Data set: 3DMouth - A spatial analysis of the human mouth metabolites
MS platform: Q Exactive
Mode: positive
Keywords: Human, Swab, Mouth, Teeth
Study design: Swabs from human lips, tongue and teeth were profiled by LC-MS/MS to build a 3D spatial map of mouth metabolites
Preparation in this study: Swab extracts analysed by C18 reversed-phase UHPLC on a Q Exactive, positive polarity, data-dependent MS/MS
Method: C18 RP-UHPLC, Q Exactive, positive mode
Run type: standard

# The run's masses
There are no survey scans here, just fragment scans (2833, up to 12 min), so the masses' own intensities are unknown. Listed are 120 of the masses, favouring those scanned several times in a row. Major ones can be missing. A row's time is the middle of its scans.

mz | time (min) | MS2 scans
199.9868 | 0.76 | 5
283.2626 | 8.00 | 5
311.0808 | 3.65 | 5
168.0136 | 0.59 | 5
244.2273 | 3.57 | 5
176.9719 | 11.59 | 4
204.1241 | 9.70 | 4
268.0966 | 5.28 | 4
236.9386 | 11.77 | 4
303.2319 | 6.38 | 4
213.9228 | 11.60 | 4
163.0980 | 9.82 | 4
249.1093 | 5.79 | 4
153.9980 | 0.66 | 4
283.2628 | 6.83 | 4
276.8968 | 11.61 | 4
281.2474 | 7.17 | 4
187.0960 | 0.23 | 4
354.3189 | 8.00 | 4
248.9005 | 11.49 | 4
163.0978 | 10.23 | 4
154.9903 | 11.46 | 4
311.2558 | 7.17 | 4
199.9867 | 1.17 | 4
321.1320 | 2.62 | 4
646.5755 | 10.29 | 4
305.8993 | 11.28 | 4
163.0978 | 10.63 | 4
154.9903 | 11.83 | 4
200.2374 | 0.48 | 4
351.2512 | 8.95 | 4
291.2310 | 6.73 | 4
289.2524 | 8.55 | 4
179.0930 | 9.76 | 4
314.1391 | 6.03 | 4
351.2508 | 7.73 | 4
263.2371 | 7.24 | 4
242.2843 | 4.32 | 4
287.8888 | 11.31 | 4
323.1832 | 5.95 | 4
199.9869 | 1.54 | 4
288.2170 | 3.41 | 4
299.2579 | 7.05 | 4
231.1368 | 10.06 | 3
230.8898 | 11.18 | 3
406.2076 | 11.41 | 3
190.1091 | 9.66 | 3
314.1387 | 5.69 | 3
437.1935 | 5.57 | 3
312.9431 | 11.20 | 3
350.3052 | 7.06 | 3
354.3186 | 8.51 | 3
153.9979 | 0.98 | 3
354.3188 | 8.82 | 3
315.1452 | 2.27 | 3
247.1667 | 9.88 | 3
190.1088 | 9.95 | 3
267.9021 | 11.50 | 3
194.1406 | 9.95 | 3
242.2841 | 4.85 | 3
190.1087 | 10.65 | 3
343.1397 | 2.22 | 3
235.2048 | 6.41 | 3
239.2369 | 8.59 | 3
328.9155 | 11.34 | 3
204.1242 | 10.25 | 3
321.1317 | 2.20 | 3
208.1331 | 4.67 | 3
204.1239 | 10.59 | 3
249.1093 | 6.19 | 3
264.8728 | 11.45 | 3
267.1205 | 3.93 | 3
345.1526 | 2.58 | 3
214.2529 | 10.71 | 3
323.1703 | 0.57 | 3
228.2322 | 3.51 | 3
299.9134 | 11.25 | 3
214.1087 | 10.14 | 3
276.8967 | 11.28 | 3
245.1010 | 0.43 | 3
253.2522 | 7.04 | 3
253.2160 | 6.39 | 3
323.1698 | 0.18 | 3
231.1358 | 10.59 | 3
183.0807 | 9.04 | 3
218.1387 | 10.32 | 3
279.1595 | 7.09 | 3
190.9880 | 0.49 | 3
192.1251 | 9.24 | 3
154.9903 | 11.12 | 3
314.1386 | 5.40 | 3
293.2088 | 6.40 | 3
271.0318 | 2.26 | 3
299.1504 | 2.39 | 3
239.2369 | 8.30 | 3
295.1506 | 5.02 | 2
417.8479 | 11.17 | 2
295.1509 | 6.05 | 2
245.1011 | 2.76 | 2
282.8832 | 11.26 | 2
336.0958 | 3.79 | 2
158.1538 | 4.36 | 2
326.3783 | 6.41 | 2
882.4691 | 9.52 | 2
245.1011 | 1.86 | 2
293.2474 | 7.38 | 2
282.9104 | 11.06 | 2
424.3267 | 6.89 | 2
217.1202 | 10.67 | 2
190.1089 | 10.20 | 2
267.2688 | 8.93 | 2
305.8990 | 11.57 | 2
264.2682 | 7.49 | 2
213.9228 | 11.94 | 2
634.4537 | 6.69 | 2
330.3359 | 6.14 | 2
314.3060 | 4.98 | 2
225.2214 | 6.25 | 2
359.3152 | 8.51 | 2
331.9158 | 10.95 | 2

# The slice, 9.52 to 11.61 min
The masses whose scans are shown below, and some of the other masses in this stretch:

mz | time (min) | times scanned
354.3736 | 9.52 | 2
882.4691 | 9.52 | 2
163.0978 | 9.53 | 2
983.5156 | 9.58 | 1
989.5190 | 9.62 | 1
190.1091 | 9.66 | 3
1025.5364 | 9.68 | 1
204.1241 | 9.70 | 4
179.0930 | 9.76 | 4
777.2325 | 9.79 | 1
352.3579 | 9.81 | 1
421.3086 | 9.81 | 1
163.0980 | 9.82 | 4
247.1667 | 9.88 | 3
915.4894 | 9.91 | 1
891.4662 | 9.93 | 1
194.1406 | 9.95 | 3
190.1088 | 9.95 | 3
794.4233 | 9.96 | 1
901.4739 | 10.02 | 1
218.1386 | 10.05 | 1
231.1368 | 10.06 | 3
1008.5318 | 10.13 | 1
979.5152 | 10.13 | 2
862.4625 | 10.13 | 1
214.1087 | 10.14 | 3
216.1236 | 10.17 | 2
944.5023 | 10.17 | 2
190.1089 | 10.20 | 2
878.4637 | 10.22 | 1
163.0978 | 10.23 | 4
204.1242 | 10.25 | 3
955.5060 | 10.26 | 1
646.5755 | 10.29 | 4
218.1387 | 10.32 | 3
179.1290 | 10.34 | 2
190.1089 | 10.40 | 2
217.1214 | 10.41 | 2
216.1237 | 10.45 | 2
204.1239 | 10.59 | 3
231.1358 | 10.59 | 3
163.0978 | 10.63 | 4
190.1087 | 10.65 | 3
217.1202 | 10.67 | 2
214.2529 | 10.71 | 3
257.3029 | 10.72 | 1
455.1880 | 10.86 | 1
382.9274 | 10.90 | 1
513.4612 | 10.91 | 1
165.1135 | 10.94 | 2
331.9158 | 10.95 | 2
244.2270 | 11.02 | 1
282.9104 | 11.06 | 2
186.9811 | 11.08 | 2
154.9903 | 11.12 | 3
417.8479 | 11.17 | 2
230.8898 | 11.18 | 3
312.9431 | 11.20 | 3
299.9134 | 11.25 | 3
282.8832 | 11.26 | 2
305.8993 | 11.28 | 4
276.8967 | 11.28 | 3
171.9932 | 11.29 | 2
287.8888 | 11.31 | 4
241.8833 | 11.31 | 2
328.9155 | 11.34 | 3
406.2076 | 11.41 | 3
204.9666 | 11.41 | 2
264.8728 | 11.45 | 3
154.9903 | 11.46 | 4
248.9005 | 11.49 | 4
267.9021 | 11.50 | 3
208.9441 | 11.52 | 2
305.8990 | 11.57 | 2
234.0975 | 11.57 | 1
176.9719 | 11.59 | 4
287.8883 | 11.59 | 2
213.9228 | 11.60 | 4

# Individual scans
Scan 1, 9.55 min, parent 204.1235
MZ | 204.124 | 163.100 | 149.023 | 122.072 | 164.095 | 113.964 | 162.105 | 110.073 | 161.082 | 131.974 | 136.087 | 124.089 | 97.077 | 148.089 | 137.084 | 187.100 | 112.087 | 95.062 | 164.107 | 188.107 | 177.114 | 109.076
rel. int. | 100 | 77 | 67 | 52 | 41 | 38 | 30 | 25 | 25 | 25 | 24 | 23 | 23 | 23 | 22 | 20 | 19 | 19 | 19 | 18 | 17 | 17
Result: Ion formula C10H14N5+; adduct and structure open. This scan alone may not settle the call. Confidence 0.98.
Assigned peaks:
- 95.062 = C5H7N2+
- 97.077 = C5H9N2+
- 109.076 = C6H9N2+
- 110.073 = C5H8N3+
- 112.087 = C5H10N3+
- 122.072 = C6H8N3+
- 124.089 = C6H10N3+
- 136.087 = C7H10N3+
- 137.084 = C6H9N4+
- 148.089 = C8H10N3+
- 161.082 = C8H9N4+
- 163.100 = C8H11N4+
- 164.095 = C7H10N5+
- 204.124 = precursor

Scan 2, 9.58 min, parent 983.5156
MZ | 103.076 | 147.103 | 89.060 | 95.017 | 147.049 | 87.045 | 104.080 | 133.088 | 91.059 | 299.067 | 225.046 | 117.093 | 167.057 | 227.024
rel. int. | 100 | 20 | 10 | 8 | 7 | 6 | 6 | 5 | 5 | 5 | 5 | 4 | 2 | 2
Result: Low-mass fragments fit 89.060 C4H9O2+, 87.045 C4H7O2+. Formula: undetermined. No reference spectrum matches.

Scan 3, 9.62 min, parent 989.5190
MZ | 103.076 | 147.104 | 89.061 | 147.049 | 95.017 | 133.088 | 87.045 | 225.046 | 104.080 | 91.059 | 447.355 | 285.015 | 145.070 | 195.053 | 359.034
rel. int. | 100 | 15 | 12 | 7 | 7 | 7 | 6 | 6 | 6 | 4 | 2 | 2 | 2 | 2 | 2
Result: Low-mass fragments fit 89.061 C4H9O2+, 87.045 C4H7O2+. Formula: undetermined. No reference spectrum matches.

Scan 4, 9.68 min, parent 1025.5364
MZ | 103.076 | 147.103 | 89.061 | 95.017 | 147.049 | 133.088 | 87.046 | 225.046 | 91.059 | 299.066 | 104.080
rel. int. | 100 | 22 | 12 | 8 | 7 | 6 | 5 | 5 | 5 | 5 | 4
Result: Low-mass fragments fit 89.061 C4H9O2+, 87.046 C4H7O2+. Formula: undetermined. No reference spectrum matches.

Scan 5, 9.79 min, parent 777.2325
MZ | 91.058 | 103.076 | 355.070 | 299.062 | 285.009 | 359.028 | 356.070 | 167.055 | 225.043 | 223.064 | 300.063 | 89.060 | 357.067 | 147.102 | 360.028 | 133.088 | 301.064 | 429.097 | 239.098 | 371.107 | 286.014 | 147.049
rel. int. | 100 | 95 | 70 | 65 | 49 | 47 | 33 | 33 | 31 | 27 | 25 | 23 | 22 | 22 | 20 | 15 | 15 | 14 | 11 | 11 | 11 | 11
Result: Reads as siloxane background ion. Confidence 0.95.

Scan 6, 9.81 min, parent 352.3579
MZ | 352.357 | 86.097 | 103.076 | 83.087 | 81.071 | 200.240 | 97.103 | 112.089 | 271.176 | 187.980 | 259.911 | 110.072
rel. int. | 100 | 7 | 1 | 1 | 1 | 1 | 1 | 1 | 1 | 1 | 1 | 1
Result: Ion formula probably C23H46NO+. Confidence 0.54.
Assigned peaks:
- 81.071 = C6H9+
- 83.087 = C6H11+
- 86.097 = C5H12N+
- 97.103 = C7H13+
- 200.240 = C13H30N+
- 352.357 = precursor

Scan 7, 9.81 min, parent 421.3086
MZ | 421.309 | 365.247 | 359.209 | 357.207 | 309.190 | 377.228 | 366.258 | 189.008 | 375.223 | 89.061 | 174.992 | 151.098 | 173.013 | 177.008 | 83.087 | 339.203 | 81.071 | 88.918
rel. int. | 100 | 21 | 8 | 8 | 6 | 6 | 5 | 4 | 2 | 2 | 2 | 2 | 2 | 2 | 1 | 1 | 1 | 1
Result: Losses from the precursor: C4H8 to 365.247. Low-mass fragments fit 89.061 C4H9O2+, 83.087 C6H11+, 81.071 C6H9+. Formula: undetermined. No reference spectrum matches.

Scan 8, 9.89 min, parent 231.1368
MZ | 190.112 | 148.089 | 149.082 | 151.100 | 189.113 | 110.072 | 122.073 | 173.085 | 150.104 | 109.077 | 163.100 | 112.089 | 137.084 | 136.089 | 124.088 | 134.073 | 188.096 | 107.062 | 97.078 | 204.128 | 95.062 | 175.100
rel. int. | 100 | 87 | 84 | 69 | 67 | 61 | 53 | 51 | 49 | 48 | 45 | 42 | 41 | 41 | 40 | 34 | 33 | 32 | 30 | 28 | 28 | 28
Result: Losses from the precursor: HCN to 204.128. Low-mass fragments fit 109.077 C6H9N2+, 97.078 C5H9N2+, 95.062 C5H7N2+. Formula: undetermined. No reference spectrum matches.

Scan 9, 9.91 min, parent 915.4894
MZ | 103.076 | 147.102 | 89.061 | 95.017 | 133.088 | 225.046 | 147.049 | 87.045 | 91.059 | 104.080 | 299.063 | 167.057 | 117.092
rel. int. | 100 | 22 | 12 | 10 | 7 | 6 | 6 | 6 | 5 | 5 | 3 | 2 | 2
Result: Low-mass fragments fit 89.061 C4H9O2+, 87.045 C4H7O2+. Formula: undetermined. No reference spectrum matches.

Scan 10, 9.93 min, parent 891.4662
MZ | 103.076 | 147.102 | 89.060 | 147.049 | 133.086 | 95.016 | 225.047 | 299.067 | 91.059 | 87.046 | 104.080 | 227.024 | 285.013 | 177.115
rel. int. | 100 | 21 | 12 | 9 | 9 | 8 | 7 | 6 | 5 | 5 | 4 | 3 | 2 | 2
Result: Low-mass fragments fit 89.060 C4H9O2+, 87.046 C4H7O2+. Formula: undetermined. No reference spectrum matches.

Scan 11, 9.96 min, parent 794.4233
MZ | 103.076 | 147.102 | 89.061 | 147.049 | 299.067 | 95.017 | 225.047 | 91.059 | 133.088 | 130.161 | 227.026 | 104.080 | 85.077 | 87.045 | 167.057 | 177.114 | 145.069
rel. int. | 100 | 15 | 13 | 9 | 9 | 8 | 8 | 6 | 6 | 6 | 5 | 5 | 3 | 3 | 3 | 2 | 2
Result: Low-mass fragments fit 130.161 C8H20N+, 89.061 C4H9O2+. Formula: undetermined. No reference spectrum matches.

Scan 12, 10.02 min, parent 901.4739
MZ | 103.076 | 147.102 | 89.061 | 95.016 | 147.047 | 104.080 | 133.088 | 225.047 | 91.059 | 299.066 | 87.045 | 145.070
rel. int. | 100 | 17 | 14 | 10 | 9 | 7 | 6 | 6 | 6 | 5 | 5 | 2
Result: Low-mass fragments fit 89.061 C4H9O2+, 87.045 C4H7O2+. Formula: undetermined. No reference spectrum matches.

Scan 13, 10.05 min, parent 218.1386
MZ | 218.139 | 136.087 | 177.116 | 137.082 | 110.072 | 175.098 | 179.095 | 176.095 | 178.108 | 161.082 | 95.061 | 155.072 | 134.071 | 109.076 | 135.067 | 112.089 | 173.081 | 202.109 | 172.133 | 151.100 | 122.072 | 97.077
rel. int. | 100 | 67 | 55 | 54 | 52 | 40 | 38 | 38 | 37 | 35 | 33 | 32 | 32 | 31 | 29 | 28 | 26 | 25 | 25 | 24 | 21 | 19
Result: Ion formula probably C10H20NO4+.

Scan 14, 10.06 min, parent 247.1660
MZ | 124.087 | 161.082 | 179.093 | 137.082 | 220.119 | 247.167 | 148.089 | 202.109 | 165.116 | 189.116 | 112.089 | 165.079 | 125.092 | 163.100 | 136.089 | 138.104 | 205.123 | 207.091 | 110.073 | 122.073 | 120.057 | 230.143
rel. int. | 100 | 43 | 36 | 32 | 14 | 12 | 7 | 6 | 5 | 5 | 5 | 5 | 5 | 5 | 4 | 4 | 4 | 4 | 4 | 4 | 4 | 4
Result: Ion formula probably C12H19N6+. This spectrum alone may not be enough to confirm it. Confidence 0.69.
Assigned peaks:
- 110.073 = C5H8N3+
- 112.089 = C5H10N3+
- 124.087 = C6H10N3+
- 136.089 = C7H10N3+
- 137.082 = C6H9N4+
- 138.104 = C7H12N3+
- 148.089 = C8H10N3+
- 161.082 = C8H9N4+
- 202.109 = C10H12N5+
- 247.167 = precursor

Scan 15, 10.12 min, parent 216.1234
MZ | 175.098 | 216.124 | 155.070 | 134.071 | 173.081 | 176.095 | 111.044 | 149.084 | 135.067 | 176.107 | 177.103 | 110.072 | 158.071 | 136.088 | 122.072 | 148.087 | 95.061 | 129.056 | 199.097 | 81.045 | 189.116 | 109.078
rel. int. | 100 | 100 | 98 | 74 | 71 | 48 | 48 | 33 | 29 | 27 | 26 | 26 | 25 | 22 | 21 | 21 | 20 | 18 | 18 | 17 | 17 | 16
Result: Ion formula probably C9H15N5Na+. Another ion of the same compound would help confirm this. Confidence 0.68.
Assigned peaks:
- 81.045 = C4H5N2+
- 95.061 = C5H7N2+
- 109.078 = C6H9N2+
- 110.072 = C5H8N3+
- 122.072 = C6H8N3+
- 134.071 = C7H8N3+
- 135.067 = C6H7N4+
- 136.088 = C7H10N3+
- 148.087 = C8H10N3+
- 149.084 = C7H9N4+
- 173.081 = C7H10N4Na+
- 199.097 = C9H12N4Na+
- 216.124 = precursor

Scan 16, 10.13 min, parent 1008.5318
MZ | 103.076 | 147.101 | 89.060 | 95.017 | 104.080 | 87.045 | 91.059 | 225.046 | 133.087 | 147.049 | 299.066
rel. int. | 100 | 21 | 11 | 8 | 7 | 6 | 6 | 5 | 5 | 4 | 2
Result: Low-mass fragments fit 89.060 C4H9O2+, 87.045 C4H7O2+. Formula: undetermined. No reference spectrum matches.

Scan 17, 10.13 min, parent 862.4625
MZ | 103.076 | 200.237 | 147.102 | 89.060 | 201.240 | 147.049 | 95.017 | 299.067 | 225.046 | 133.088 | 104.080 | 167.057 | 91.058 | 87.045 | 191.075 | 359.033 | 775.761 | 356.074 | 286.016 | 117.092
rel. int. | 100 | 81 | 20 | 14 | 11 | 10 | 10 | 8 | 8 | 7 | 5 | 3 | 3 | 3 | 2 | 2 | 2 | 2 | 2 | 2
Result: Ion formula probably C38H72NO20+. Confidence 0.58.
Candidates for C38H71NO20 [M+H]+, with the chance of each:
- COCCOCCOCCOCCOCCOCCOCCOCCOCCOCCOCCOCCOCCOCCOCCOCCC(=O)ON1C(=O)CCC1=O: 43%
- something else: 57%
Assigned peaks:
- 89.060 = C4H9O2+
- 103.076 = C5H11O2+
- 133.088 = C6H13O3+
- 147.102 = C7H15O3+
- 200.237 = C13H30N+

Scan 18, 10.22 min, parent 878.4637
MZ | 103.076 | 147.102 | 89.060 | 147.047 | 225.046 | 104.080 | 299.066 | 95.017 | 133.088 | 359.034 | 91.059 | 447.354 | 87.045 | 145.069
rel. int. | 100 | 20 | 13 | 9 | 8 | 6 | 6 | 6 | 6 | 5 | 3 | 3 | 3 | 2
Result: Ion formula probably C38H72NO21+. Confidence 0.55.
Assigned peaks:
- 89.060 = C4H9O2+
- 103.076 = C5H11O2+
- 133.088 = C6H13O3+
- 147.102 = C7H15O3+

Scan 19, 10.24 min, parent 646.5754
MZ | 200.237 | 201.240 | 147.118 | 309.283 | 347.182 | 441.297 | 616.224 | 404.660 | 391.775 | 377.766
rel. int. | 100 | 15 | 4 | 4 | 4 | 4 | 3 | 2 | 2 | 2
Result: Ion formula probably C41H76NO4+. This scan alone may not settle the call. Confidence 0.64.
Assigned peaks:
- 147.118 = C11H15+
- 200.237 = C13H30N+
- 309.283 = C20H37O2+

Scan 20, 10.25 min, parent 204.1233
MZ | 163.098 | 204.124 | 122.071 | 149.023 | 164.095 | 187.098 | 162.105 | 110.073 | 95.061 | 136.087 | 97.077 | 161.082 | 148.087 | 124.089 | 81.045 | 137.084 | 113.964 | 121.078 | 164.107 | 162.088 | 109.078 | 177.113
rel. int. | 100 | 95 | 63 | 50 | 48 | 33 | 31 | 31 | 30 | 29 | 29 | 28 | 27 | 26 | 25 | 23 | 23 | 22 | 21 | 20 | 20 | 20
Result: Ion formula probably C10H14N5+. Confidence 0.57.
Assigned peaks:
- 81.045 = C4H5N2+
- 95.061 = C5H7N2+
- 97.077 = C5H9N2+
- 109.078 = C6H9N2+
- 110.073 = C5H8N3+
- 121.078 = C7H9N2+
- 122.071 = C6H8N3+
- 124.089 = C6H10N3+
- 136.087 = C7H10N3+
- 137.084 = C6H9N4+
- 148.087 = C8H10N3+
- 161.082 = C8H9N4+
- 163.098 = C8H11N4+
- 164.095 = C7H10N5+
- 187.098 = C10H11N4+
- 204.124 = precursor

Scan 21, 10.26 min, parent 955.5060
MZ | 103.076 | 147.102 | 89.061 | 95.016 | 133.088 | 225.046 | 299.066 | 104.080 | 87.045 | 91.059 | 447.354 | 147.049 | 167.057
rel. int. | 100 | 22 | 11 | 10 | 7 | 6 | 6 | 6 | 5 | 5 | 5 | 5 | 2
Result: Low-mass fragments fit 89.061 C4H9O2+, 87.045 C4H7O2+. Formula: undetermined. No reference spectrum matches.

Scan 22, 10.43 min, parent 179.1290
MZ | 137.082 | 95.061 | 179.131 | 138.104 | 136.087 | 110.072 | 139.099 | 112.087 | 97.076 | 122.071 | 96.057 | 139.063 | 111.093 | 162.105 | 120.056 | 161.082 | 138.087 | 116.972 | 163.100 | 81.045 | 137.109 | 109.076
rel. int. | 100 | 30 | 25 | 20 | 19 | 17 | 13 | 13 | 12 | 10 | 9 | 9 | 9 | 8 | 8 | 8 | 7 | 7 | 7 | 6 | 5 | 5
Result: Ion formula C9H15N4+; adduct and structure open. This scan alone may not settle the call. Confidence 0.96.
Assigned peaks:
- 81.045 = C4H5N2+
- 95.061 = C5H7N2+
- 96.057 = C4H6N3+
- 97.076 = C5H9N2+
- 109.076 = C6H9N2+
- 110.072 = C5H8N3+
- 111.093 = C6H11N2+
- 112.087 = C5H10N3+
- 120.056 = C6H6N3+
- 122.071 = C6H8N3+
- 136.087 = C7H10N3+
- 137.082 = C6H9N4+
- 137.109 = C8H13N2+
- 138.104 = C7H12N3+
- 139.099 = C6H11N4+
- 179.131 = precursor

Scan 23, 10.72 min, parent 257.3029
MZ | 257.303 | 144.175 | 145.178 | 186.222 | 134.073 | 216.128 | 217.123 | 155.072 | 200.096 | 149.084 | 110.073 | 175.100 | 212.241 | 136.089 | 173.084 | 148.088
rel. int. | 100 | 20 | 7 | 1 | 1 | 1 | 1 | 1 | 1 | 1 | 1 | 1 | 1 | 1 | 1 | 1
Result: Ion formula C17H38N+; adduct and structure open. Confidence 0.97. Likely class: Organonitrogen compounds. What was isolated is the M+1 isotope of that ion.

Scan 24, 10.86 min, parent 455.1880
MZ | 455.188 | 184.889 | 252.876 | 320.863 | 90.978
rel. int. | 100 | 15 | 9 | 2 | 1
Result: Ion formula C20H32NaO10+; adduct and structure open. Another ion of the same compound would help confirm this.

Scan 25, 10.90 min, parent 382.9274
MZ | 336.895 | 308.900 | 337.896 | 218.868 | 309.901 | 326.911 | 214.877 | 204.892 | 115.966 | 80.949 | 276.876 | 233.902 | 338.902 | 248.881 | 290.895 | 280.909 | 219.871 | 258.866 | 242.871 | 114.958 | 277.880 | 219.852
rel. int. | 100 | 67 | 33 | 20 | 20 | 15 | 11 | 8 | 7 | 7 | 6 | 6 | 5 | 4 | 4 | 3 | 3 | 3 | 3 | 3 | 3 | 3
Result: Reads as inorganic or metal-containing ion. Confidence 0.80.

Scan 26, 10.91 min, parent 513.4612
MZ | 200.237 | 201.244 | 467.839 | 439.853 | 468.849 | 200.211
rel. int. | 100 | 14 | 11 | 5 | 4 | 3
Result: Formula candidates: C30H61N2O4+ 0.28. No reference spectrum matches.

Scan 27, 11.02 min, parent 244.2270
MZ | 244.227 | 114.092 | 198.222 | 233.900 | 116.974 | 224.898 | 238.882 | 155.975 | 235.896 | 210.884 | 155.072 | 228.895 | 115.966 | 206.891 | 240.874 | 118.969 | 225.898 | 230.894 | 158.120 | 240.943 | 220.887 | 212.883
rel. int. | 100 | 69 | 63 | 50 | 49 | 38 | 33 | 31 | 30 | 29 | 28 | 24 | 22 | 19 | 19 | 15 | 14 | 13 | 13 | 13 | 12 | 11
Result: C14H30NO2+; most likely C14H29NO2 as [M+H]+. No structure assigned. Some main peaks are unassigned, so the spectrum may be mixed.

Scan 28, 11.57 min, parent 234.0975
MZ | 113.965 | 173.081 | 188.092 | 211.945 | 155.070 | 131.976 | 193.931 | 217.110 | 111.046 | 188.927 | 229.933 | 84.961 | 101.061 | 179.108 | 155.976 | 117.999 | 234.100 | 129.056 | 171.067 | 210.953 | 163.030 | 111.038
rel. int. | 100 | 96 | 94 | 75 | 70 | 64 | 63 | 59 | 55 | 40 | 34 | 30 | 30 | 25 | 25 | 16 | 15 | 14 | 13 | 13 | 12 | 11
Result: Ion formula probably C9H16NO6+. Some main peaks are unassigned, so the spectrum may be mixed.

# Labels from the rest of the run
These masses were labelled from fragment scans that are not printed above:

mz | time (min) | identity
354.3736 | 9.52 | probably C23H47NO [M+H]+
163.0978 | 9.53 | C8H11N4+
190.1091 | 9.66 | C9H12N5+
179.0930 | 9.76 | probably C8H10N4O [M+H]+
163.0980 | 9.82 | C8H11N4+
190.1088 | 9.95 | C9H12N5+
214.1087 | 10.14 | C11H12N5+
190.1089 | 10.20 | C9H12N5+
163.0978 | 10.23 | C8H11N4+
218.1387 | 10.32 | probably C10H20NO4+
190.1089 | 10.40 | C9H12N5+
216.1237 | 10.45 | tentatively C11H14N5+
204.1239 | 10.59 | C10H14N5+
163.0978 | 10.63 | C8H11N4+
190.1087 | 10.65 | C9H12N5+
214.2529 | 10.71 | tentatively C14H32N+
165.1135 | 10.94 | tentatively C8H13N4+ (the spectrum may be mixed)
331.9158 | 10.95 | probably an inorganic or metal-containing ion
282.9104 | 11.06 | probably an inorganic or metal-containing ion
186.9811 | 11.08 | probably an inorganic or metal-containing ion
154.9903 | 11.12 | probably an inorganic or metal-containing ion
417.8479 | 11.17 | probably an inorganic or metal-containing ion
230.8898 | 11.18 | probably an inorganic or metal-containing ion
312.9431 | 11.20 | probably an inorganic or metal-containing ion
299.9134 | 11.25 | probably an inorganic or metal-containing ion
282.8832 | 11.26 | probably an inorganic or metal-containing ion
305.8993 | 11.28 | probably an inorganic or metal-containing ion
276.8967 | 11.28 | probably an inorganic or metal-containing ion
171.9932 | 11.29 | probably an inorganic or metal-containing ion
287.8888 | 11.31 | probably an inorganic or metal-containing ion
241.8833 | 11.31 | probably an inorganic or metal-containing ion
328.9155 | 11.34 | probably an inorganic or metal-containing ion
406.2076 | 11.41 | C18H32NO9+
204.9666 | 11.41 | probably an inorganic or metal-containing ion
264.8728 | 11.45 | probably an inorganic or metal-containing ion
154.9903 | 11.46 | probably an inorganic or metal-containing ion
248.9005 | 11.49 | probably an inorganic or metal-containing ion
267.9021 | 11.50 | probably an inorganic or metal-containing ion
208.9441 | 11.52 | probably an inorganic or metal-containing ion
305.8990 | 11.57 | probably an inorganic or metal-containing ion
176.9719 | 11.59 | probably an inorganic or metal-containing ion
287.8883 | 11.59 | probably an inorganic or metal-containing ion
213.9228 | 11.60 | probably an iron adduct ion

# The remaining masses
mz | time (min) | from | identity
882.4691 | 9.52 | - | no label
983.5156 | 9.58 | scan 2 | no label
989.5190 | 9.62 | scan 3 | no label
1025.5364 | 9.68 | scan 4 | no label
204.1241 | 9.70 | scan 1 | probably C10H14N5+
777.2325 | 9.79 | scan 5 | probably a siloxane background ion
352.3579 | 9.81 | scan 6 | tentatively C23H46NO+
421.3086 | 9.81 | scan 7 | no label
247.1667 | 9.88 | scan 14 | tentatively C12H19N6+
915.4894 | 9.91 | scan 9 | no label
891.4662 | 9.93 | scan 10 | no label
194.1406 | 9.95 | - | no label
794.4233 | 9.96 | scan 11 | no label
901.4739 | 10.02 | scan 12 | no label
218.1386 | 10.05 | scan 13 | tentatively C10H20NO4+
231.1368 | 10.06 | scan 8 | no label
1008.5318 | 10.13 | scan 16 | no label
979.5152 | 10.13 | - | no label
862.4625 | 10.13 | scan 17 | tentatively C38H72NO20+
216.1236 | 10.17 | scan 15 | tentatively C9H15N5Na+
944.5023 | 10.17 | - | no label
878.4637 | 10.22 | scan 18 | tentatively C38H72NO21+
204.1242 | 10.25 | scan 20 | tentatively C10H14N5+
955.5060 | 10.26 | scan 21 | no label
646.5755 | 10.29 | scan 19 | tentatively C41H76NO4+
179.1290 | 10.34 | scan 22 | probably C9H15N4+
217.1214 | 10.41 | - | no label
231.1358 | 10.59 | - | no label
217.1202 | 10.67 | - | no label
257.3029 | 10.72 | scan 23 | perhaps an isotope peak of C17H38N+
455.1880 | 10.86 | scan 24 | probably C20H32NaO10+
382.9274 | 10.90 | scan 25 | probably an inorganic or metal-containing ion
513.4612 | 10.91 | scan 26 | no label
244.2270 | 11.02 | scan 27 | probably C14H29NO2 [M+H]+ (the spectrum may be mixed)
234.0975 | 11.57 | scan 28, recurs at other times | tentatively C9H16NO6+ (the spectrum may be mixed) (perhaps background, or a peak's tail)